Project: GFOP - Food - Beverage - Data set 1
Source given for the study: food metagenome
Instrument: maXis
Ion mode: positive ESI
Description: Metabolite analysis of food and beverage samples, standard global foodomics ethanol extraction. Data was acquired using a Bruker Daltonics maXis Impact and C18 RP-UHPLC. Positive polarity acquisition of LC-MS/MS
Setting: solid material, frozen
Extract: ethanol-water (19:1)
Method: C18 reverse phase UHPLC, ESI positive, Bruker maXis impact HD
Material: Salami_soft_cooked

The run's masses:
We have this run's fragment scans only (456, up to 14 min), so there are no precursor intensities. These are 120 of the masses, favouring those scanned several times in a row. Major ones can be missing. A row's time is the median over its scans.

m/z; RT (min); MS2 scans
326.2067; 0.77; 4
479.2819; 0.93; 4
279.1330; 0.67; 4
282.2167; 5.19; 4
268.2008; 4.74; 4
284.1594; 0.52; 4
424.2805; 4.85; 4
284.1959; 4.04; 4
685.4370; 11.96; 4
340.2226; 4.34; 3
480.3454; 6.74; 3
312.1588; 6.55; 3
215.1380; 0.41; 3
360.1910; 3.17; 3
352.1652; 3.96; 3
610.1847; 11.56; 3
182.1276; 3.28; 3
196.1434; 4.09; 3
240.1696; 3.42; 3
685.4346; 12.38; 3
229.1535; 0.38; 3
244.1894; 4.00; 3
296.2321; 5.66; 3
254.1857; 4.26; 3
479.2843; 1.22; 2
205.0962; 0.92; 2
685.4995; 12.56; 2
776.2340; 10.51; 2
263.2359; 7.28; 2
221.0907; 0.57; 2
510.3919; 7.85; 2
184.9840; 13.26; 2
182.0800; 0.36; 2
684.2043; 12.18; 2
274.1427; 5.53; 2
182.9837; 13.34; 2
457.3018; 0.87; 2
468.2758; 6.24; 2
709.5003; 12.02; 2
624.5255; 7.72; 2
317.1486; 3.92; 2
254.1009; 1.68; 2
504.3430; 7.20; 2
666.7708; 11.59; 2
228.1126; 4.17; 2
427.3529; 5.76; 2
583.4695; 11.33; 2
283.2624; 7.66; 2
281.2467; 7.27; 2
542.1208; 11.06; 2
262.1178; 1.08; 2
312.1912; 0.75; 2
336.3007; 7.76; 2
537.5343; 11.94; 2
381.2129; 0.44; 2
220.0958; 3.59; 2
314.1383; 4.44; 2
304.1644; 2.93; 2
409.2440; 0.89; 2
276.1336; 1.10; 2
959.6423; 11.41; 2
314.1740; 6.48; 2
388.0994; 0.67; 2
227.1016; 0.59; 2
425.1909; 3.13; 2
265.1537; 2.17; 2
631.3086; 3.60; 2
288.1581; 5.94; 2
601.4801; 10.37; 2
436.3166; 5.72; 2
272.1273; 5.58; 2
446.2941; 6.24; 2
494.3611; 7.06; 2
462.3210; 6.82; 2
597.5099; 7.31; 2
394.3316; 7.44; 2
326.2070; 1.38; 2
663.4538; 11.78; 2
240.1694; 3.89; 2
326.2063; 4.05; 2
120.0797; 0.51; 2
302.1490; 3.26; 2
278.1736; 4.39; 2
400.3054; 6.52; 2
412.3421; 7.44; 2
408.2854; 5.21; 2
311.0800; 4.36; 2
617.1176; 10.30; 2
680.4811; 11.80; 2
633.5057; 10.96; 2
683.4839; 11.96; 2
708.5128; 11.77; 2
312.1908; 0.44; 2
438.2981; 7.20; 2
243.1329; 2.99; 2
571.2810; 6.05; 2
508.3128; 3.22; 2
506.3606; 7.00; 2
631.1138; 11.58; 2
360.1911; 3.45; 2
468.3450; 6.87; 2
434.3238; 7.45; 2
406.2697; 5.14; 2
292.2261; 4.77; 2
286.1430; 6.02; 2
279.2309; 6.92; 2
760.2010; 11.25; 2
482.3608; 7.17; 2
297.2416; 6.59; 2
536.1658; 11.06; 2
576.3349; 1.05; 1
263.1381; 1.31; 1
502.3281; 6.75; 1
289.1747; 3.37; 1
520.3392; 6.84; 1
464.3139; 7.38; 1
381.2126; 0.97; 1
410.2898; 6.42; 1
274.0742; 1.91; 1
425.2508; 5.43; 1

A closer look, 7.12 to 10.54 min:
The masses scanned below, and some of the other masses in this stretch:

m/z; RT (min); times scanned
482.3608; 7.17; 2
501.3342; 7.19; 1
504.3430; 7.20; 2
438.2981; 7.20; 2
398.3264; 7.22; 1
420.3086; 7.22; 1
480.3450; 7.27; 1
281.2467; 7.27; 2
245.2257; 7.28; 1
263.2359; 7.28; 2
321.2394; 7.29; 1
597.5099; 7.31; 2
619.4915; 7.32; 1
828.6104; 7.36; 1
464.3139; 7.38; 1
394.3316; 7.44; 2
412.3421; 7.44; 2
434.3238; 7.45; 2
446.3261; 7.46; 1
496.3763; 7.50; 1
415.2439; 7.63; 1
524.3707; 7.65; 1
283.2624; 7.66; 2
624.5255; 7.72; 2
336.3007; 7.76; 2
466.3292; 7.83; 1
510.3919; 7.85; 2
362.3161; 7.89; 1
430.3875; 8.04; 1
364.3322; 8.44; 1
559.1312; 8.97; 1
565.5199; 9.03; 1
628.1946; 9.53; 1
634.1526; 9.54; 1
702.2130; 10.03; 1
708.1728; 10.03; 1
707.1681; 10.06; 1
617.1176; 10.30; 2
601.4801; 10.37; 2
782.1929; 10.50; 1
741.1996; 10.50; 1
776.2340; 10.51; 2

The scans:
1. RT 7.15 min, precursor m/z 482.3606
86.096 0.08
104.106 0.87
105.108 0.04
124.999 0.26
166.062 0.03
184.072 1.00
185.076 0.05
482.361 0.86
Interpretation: Lipid LPC O-16:0 (C24H52NO6P, [M+H]+), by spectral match. Branching and the place of the chain on the backbone are not determined. (ether lysophosphatidylcholine).
Peak formulas, by exact mass:
  m/z 482.361 precursor
  m/z 184.072 C5H15NO4P+
  m/z 166.062 C5H13NO3P+
  m/z 124.999 C2H6O4P+
  m/z 104.106 C5H14NO+
  m/z 86.096 C5H12N+

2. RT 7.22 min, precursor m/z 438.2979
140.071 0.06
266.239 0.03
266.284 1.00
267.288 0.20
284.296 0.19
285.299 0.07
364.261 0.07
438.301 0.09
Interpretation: C21H45NO6P+; most likely C21H44NO6P as [M+H]+. No structure assigned. Confidence 0.98. Likely class: Glycerophospholipids.
Peak formulas, by exact mass:
  m/z 364.261 C18H39NO4P+ (C3H6O2 lost)
  m/z 266.284 C18H36N+

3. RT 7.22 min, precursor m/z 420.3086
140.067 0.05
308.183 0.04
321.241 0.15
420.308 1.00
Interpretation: C23H43NNaO4+; most likely C23H43NO4 as [M+Na]+. No structure assigned. Confidence 0.90. Likely class: Carboxylic acids and derivatives. This ion alone may not settle the call.
Peak formulas, by exact mass:
  m/z 420.308 precursor
  m/z 321.241 C20H33O3+
  m/z 308.183 C15H27NNaO4+
  m/z 140.067 C5H11NNaO2+

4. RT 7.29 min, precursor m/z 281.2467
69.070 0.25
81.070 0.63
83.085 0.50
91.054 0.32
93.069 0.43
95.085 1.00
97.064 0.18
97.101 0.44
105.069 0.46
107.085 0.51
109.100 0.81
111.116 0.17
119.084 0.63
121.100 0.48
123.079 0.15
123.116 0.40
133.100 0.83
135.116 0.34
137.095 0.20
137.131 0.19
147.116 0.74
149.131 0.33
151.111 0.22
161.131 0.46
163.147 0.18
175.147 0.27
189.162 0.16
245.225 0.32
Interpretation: The ion is C18H33O2+. Confidence 1.00. Likely class: Fatty Acyls.
Peak formulas, by exact mass:
  m/z 245.225 C18H29+ (2 H2O lost)
  m/z 163.147 C12H19+
  m/z 151.111 C10H15O+
  m/z 149.131 C11H17+
  m/z 147.116 C11H15+
  m/z 137.131 C10H17+
  m/z 137.095 C9H13O+
  m/z 135.116 C10H15+
  m/z 133.100 C10H13+
  m/z 123.116 C9H15+
  m/z 123.079 C8H11O+
  m/z 121.100 C9H13+
  m/z 119.084 C9H11+
  m/z 111.116 C8H15+
  m/z 109.100 C8H13+
  m/z 107.085 C8H11+
  m/z 105.069 C8H9+
  m/z 97.101 C7H13+
  m/z 97.064 C6H9O+
  m/z 95.085 C7H11+
  m/z 93.069 C7H9+
  m/z 91.054 C7H7+
  m/z 83.085 C6H11+
  m/z 81.070 C6H9+
  m/z 69.070 C5H9+

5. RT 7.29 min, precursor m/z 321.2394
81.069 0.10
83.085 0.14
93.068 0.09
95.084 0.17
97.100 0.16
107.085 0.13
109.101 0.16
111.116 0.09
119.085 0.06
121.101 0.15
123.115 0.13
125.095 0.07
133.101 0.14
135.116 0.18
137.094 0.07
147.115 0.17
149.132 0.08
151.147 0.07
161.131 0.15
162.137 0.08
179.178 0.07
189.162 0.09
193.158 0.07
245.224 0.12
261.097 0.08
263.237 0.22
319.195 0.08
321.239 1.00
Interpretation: Ion formula probably C20H33O3+. Confidence 0.54.
Peak formulas, by exact mass:
  m/z 321.239 precursor
  m/z 263.237 C18H31O+ (C2H2O2 lost)
  m/z 245.224 C18H29+ (C2H4O3 lost)
  m/z 193.158 C13H21O+
  m/z 189.162 C14H21+
  m/z 179.178 C13H23+
  m/z 161.131 C12H17+
  m/z 151.147 C11H19+
  m/z 149.132 C11H17+
  m/z 147.115 C11H15+
  m/z 135.116 C10H15+
  m/z 133.101 C10H13+
  m/z 125.095 C8H13O+
  m/z 123.115 C9H15+
  m/z 121.101 C9H13+
  m/z 119.085 C9H11+
  m/z 111.116 C8H15+
  m/z 109.101 C8H13+
  m/z 107.085 C8H11+
  m/z 97.100 C7H13+
  m/z 95.084 C7H11+
  m/z 93.068 C7H9+
  m/z 83.085 C6H11+
  m/z 81.069 C6H9+

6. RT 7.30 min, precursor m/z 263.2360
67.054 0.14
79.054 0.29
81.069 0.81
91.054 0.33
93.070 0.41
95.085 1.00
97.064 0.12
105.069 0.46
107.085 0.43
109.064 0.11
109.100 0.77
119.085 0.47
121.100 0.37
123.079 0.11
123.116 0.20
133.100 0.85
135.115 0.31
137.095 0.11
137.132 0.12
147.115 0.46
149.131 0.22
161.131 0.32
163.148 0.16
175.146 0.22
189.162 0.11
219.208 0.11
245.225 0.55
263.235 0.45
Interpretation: The ion is C18H31O+. Confidence 1.00. Likely class: Fatty Acyls.
Peak formulas, by exact mass:
  m/z 263.235 precursor
  m/z 245.225 C18H29+ (H2O lost)
  m/z 219.208 C16H27+ (C2H4O lost)
  m/z 189.162 C14H21+ (C4H10O lost)
  m/z 175.146 C13H19+ (C5H12O lost)
  m/z 163.148 C12H19+
  m/z 161.131 C12H17+
  m/z 149.131 C11H17+
  m/z 147.115 C11H15+
  m/z 137.132 C10H17+
  m/z 137.095 C9H13O+
  m/z 135.115 C10H15+
  m/z 133.100 C10H13+
  m/z 123.116 C9H15+
  m/z 123.079 C8H11O+
  m/z 121.100 C9H13+
  m/z 119.085 C9H11+
  m/z 109.100 C8H13+
  m/z 109.064 C7H9O+
  m/z 107.085 C8H11+
  m/z 105.069 C8H9+
  m/z 97.064 C6H9O+
  m/z 95.085 C7H11+
  m/z 93.070 C7H9+
  m/z 91.054 C7H7+
  m/z 81.069 C6H9+
  m/z 79.054 C6H7+
  m/z 67.054 C5H7+

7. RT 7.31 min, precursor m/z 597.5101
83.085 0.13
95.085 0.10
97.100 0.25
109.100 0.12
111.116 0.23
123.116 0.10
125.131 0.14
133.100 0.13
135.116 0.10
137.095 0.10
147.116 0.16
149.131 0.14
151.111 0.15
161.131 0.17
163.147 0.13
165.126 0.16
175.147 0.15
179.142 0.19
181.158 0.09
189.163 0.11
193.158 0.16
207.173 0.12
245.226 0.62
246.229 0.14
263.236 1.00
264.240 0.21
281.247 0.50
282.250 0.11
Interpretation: The ion is C36H69O6+. Confidence 0.99. Likely class: Fatty Acyls.
Peak formulas, by exact mass:
  m/z 281.247 C18H33O2+
  m/z 263.236 C18H31O+
  m/z 245.226 C18H29+
  m/z 207.173 C14H23O+
  m/z 193.158 C13H21O+
  m/z 189.163 C14H21+
  m/z 181.158 C12H21O+
  m/z 179.142 C12H19O+
  m/z 175.147 C13H19+
  m/z 165.126 C11H17O+
  m/z 163.147 C12H19+
  m/z 161.131 C12H17+
  m/z 151.111 C10H15O+
  m/z 149.131 C11H17+
  m/z 147.116 C11H15+
  m/z 137.095 C9H13O+
  m/z 135.116 C10H15+
  m/z 133.100 C10H13+
  m/z 125.131 C9H17+
  m/z 123.116 C9H15+
  m/z 111.116 C8H15+
  m/z 109.100 C8H13+
  m/z 97.100 C7H13+
  m/z 95.085 C7H11+
  m/z 83.085 C6H11+

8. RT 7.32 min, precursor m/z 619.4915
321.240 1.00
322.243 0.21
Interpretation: Ion formula probably C36H68NaO6+. Confidence 0.82.

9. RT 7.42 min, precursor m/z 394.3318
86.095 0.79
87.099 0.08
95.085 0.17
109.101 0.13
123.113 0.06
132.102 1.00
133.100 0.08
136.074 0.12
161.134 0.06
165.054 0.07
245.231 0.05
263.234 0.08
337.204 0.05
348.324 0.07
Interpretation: Probably FA 18:2 amide of leucine, C24H43NO3, as [M+H]+. Confidence 0.85.
Peak formulas, by exact mass:
  m/z 348.324 C23H42NO+ (CH2O2 lost)
  m/z 263.234 C18H31O+
  m/z 165.054 C9H9O3+
  m/z 136.074 C8H10NO+
  m/z 133.100 C10H13+
  m/z 132.102 C6H14NO2+
  m/z 109.101 C8H13+
  m/z 95.085 C7H11+
  m/z 86.095 C5H12N+

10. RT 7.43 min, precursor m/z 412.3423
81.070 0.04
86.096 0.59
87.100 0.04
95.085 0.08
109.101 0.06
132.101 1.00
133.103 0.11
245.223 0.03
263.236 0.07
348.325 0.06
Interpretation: The ion is C24H46NO4+. Confidence 1.00. Likely class: Carboxylic acids and derivatives.
Peak formulas, by exact mass:
  m/z 348.325 C23H42NO+ (CH2O2 + H2O lost)
  m/z 263.236 C18H31O+
  m/z 132.101 C6H14NO2+
  m/z 109.101 C8H13+
  m/z 95.085 C7H11+
  m/z 86.096 C5H12N+

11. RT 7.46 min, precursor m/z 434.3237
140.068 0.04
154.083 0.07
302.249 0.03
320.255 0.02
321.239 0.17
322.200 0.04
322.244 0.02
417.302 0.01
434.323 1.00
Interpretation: C24H45NNaO4+; most likely C24H45NO4 as [M+Na]+. No structure assigned. Confidence 0.97. Likely class: Carboxylic acids and derivatives.
Peak formulas, by exact mass:
  m/z 434.323 precursor
  m/z 154.083 C6H13NNaO2+
  m/z 140.068 C5H11NNaO2+

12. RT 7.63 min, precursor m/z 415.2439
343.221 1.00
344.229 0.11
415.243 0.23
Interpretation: Ion formula probably C23H36NaO5+. This ion alone may not settle the call. Confidence 0.89.
Peak formulas, by exact mass:
  m/z 415.243 precursor
  m/z 343.221 C20H32NaO3+ (C3H4O2 lost)

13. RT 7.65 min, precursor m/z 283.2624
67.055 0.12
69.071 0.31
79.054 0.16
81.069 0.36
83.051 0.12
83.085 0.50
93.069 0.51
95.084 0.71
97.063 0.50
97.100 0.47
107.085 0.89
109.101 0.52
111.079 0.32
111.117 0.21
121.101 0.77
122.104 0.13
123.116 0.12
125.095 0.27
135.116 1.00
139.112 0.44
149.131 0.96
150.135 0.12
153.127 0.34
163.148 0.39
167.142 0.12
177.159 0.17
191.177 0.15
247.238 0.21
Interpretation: The ion is C18H35O2+. Confidence 1.00. Likely class: Fatty Acyls.
Peak formulas, by exact mass:
  m/z 247.238 C18H31+ (2 H2O lost)
  m/z 167.142 C11H19O+
  m/z 153.127 C10H17O+
  m/z 149.131 C11H17+
  m/z 139.112 C9H15O+
  m/z 135.116 C10H15+
  m/z 125.095 C8H13O+
  m/z 123.116 C9H15+
  m/z 121.101 C9H13+
  m/z 111.117 C8H15+
  m/z 111.079 C7H11O+
  m/z 109.101 C8H13+
  m/z 107.085 C8H11+
  m/z 97.100 C7H13+
  m/z 97.063 C6H9O+
  m/z 95.084 C7H11+
  m/z 93.069 C7H9+
  m/z 83.085 C6H11+
  m/z 81.069 C6H9+
  m/z 79.054 C6H7+
  m/z 69.071 C5H9+

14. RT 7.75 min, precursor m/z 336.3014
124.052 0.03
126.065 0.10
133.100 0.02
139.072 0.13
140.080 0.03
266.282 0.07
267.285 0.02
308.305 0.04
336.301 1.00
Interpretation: C20H38N3O+; most likely C20H37N3O as [M+H]+. No structure assigned. Confidence 0.73.
Peak formulas, by exact mass:
  m/z 336.301 precursor
  m/z 308.305 C19H38N3+ (CO lost)
  m/z 266.282 C18H36N+ (C2H2N2O lost)
  m/z 140.080 C6H10N3O+
  m/z 133.100 C10H13+
  m/z 126.065 C5H8N3O+

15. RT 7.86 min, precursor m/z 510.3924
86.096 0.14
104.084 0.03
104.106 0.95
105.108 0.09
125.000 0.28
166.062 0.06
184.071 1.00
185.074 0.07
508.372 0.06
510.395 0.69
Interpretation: C26H56NO6P, seen as [M+H]+: LPC O-18:0. The spectrum gives chain length, not branching or attachment site. Belongs to ether lysophosphatidylcholine.
Peak formulas, by exact mass:
  m/z 184.071 C5H15NO4P+
  m/z 166.062 C5H13NO3P+
  m/z 125.000 C2H6O4P+
  m/z 104.106 C5H14NO+
  m/z 86.096 C5H12N+

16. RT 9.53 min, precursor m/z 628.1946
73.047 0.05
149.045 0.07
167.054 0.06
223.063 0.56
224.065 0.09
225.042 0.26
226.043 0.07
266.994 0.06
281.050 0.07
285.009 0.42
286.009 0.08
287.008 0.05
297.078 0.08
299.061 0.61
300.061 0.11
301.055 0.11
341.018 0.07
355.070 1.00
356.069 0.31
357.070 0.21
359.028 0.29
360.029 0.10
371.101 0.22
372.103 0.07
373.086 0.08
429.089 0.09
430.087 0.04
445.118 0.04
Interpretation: Reads as siloxane background ion. Confidence 0.95.

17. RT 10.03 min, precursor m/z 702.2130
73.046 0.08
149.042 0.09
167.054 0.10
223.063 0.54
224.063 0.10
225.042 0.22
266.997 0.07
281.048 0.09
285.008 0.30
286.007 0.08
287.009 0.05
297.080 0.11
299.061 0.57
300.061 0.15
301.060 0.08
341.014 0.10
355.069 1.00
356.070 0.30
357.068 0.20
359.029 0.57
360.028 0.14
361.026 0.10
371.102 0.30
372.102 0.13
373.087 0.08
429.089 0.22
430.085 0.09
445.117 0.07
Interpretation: Reads as siloxane background ion. Confidence 0.95.

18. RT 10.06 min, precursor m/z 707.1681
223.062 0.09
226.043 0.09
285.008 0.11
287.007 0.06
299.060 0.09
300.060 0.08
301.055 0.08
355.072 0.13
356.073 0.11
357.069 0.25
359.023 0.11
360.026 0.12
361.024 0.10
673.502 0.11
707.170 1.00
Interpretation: Reads as siloxane background ion. A better scan would help confirm this. Confidence 0.93.

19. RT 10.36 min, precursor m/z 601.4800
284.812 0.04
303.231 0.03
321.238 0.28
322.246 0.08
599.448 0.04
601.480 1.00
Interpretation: Ion formula probably C36H66NaO5+. A better scan would help confirm this. Confidence 0.73.
Peak formulas, by exact mass:
  m/z 601.480 precursor
  m/z 303.231 C20H31O2+

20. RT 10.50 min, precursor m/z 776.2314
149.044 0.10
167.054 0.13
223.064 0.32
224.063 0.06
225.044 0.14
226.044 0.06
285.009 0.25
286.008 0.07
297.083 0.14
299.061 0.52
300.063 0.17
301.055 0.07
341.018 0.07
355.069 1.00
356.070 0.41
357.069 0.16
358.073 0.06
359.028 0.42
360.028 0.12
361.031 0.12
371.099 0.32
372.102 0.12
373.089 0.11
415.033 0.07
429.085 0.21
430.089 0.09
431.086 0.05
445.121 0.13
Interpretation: Reads as siloxane background ion. Confidence 0.95.

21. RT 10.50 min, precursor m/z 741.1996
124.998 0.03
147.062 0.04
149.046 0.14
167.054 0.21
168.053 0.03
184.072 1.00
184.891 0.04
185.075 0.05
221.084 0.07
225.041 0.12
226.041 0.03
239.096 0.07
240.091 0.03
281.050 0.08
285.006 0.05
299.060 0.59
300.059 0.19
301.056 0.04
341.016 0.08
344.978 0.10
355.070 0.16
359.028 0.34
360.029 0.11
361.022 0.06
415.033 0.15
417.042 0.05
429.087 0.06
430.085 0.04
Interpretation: Reads as siloxane background ion. Confidence 0.95.

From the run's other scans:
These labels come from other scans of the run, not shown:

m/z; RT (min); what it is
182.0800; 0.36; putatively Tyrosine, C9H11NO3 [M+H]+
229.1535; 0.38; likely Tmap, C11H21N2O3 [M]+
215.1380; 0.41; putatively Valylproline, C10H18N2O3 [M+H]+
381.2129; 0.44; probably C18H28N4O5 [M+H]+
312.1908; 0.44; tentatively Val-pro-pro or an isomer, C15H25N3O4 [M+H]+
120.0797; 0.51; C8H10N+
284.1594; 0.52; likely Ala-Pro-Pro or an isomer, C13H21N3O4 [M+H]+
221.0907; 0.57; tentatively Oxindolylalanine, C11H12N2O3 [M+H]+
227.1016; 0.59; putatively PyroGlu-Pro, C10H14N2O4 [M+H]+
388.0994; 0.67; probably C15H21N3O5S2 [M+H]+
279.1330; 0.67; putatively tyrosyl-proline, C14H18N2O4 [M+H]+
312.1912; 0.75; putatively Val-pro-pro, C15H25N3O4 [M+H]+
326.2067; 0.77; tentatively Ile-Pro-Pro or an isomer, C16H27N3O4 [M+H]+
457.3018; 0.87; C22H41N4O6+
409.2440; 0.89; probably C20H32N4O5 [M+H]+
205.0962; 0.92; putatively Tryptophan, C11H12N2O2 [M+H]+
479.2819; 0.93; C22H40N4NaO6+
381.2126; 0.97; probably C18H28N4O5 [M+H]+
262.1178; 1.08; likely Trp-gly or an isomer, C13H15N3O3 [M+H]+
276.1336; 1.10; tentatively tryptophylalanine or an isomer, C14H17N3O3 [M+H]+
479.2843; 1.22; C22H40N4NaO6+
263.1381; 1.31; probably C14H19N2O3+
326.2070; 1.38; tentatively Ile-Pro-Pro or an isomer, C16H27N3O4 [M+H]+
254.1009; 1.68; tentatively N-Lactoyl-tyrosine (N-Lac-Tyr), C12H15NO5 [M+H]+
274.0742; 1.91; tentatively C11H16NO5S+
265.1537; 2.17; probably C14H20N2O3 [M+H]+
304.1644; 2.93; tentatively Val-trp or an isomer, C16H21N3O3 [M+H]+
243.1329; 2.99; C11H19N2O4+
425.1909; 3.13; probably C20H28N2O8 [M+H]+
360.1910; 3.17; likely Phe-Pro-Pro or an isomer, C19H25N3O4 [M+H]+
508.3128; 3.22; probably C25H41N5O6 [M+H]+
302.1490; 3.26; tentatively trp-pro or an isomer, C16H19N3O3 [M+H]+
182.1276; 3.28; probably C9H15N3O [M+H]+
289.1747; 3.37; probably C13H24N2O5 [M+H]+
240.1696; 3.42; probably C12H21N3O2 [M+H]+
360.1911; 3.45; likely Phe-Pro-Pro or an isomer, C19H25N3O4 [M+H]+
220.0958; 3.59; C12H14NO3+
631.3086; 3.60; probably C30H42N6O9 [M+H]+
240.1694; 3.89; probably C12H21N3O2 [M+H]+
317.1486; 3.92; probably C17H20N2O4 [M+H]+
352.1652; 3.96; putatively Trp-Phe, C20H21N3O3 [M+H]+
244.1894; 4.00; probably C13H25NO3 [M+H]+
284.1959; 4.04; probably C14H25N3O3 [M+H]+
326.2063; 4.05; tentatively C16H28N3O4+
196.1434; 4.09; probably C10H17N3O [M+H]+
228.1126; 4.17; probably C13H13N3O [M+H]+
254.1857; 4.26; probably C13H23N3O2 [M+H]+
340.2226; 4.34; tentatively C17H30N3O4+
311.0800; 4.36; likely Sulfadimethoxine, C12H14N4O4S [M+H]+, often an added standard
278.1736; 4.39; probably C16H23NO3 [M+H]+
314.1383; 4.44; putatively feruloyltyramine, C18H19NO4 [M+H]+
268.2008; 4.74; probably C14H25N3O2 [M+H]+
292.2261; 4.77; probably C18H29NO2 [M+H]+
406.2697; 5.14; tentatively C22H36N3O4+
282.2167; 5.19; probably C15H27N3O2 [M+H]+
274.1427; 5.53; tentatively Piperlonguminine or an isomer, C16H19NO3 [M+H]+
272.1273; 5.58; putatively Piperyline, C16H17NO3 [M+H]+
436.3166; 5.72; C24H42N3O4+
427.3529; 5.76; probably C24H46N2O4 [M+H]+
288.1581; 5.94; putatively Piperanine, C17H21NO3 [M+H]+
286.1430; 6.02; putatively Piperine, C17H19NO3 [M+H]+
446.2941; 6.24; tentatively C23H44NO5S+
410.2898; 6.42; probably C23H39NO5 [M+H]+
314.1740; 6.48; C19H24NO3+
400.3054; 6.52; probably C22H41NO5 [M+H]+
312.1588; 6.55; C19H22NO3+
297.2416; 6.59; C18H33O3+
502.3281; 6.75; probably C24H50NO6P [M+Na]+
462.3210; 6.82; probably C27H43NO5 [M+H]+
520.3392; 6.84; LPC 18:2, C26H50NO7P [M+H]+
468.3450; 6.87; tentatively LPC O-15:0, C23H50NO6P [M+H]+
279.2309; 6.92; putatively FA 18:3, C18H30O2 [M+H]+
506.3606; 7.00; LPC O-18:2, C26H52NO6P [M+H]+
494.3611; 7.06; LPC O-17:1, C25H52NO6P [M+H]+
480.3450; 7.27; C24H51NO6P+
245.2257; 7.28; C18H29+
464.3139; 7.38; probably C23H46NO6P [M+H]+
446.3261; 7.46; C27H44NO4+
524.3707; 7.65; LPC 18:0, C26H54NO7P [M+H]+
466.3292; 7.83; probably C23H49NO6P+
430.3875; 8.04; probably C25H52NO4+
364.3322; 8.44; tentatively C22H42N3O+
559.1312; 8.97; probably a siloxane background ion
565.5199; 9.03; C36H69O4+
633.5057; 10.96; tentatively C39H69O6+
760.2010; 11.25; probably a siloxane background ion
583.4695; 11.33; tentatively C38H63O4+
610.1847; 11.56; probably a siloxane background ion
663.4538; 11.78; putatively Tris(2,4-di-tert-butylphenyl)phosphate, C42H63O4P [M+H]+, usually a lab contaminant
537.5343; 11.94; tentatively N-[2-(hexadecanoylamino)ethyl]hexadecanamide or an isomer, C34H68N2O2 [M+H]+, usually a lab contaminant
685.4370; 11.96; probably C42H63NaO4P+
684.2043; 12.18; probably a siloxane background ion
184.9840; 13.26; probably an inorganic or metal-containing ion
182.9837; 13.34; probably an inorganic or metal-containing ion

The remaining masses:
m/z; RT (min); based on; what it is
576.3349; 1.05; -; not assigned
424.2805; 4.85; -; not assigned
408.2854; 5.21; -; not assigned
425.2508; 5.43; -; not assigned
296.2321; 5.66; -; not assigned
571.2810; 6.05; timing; probably [2M+H]+ of the molecule that gives 286.1430 (putatively Piperine)
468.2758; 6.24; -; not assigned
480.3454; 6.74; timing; probably [M+H]+ of the molecule that gives 502.3281 (C24H50NO6P)
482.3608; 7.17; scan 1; putatively LPC O-16:0, C24H52NO6P [M+H]+
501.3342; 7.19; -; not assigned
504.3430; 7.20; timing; probably [M+Na]+ of the molecule that gives 482.3608 (putatively LPC O-16:0)
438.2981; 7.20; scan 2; probably C21H44NO6P [M+H]+
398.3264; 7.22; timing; probably [M+H]+ of the molecule that gives 420.3086 (C23H43NO4)
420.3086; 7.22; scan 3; probably C23H43NO4 [M+Na]+
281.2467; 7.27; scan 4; C18H33O2+
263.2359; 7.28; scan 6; C18H31O+
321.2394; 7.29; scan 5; tentatively C20H33O3+
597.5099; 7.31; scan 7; C36H69O6+
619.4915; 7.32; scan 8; tentatively C36H68NaO6+
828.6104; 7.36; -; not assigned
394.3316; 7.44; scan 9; likely FA 18:2 amide of leucine, C24H43NO3 [M+H]+
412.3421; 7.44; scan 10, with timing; probably [M+H]+ of the molecule that gives 434.3238 (C24H45NO4)
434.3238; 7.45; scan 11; probably C24H45NO4 [M+Na]+
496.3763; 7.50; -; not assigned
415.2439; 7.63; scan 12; tentatively C23H36NaO5+
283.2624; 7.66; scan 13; C18H35O2+
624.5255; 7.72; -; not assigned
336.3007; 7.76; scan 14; probably C20H37N3O [M+H]+
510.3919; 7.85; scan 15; putatively LPC O-18:0, C26H56NO6P [M+H]+
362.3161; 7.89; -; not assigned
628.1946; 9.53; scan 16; probably a siloxane background ion
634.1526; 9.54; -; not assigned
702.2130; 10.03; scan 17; probably a siloxane background ion
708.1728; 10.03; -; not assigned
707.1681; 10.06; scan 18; probably a siloxane background ion
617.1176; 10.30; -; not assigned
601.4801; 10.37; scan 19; tentatively C36H66NaO5+
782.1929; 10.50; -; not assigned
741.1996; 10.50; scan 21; probably a siloxane background ion
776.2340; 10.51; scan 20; probably a siloxane background ion
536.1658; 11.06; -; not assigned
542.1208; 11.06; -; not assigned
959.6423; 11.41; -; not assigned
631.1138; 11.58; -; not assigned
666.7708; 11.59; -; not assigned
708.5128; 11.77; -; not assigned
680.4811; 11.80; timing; probably [M+NH4]+ of the molecule that gives 663.4538 (putatively Tris(2,4-di-tert-butylphenyl)phosphate), usually a lab contaminant
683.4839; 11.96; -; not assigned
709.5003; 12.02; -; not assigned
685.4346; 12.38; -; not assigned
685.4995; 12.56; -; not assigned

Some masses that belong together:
- At 6.02 min, 2 masses probably come from one molecule, putatively Piperine (C17H19NO3): 286.1430 [M+H]+ and 571.2810 [2M+H]+.
- At 6.75 min, 2 masses probably come from one molecule, C24H50NO6P: 502.3281 [M+Na]+ and 480.3454 [M+H]+.
- At 7.17 min, 2 masses probably come from one molecule, putatively LPC O-16:0 (C24H52NO6P): 482.3608 [M+H]+ and 504.3430 [M+Na]+.
- At 7.22 min, 2 masses probably come from one molecule, C23H43NO4: 420.3086 [M+Na]+ and 398.3264 [M+H]+.
- At 7.45 min, 2 masses probably come from one molecule, C24H45NO4: 434.3238 [M+Na]+ and 412.3421 [M+H]+.
- At 11.78 min, 2 masses probably come from one molecule, putatively Tris(2,4-di-tert-butylphenyl)phosphate (C42H63O4P), usually a lab contaminant: 663.4538 [M+H]+ and 680.4811 [M+NH4]+.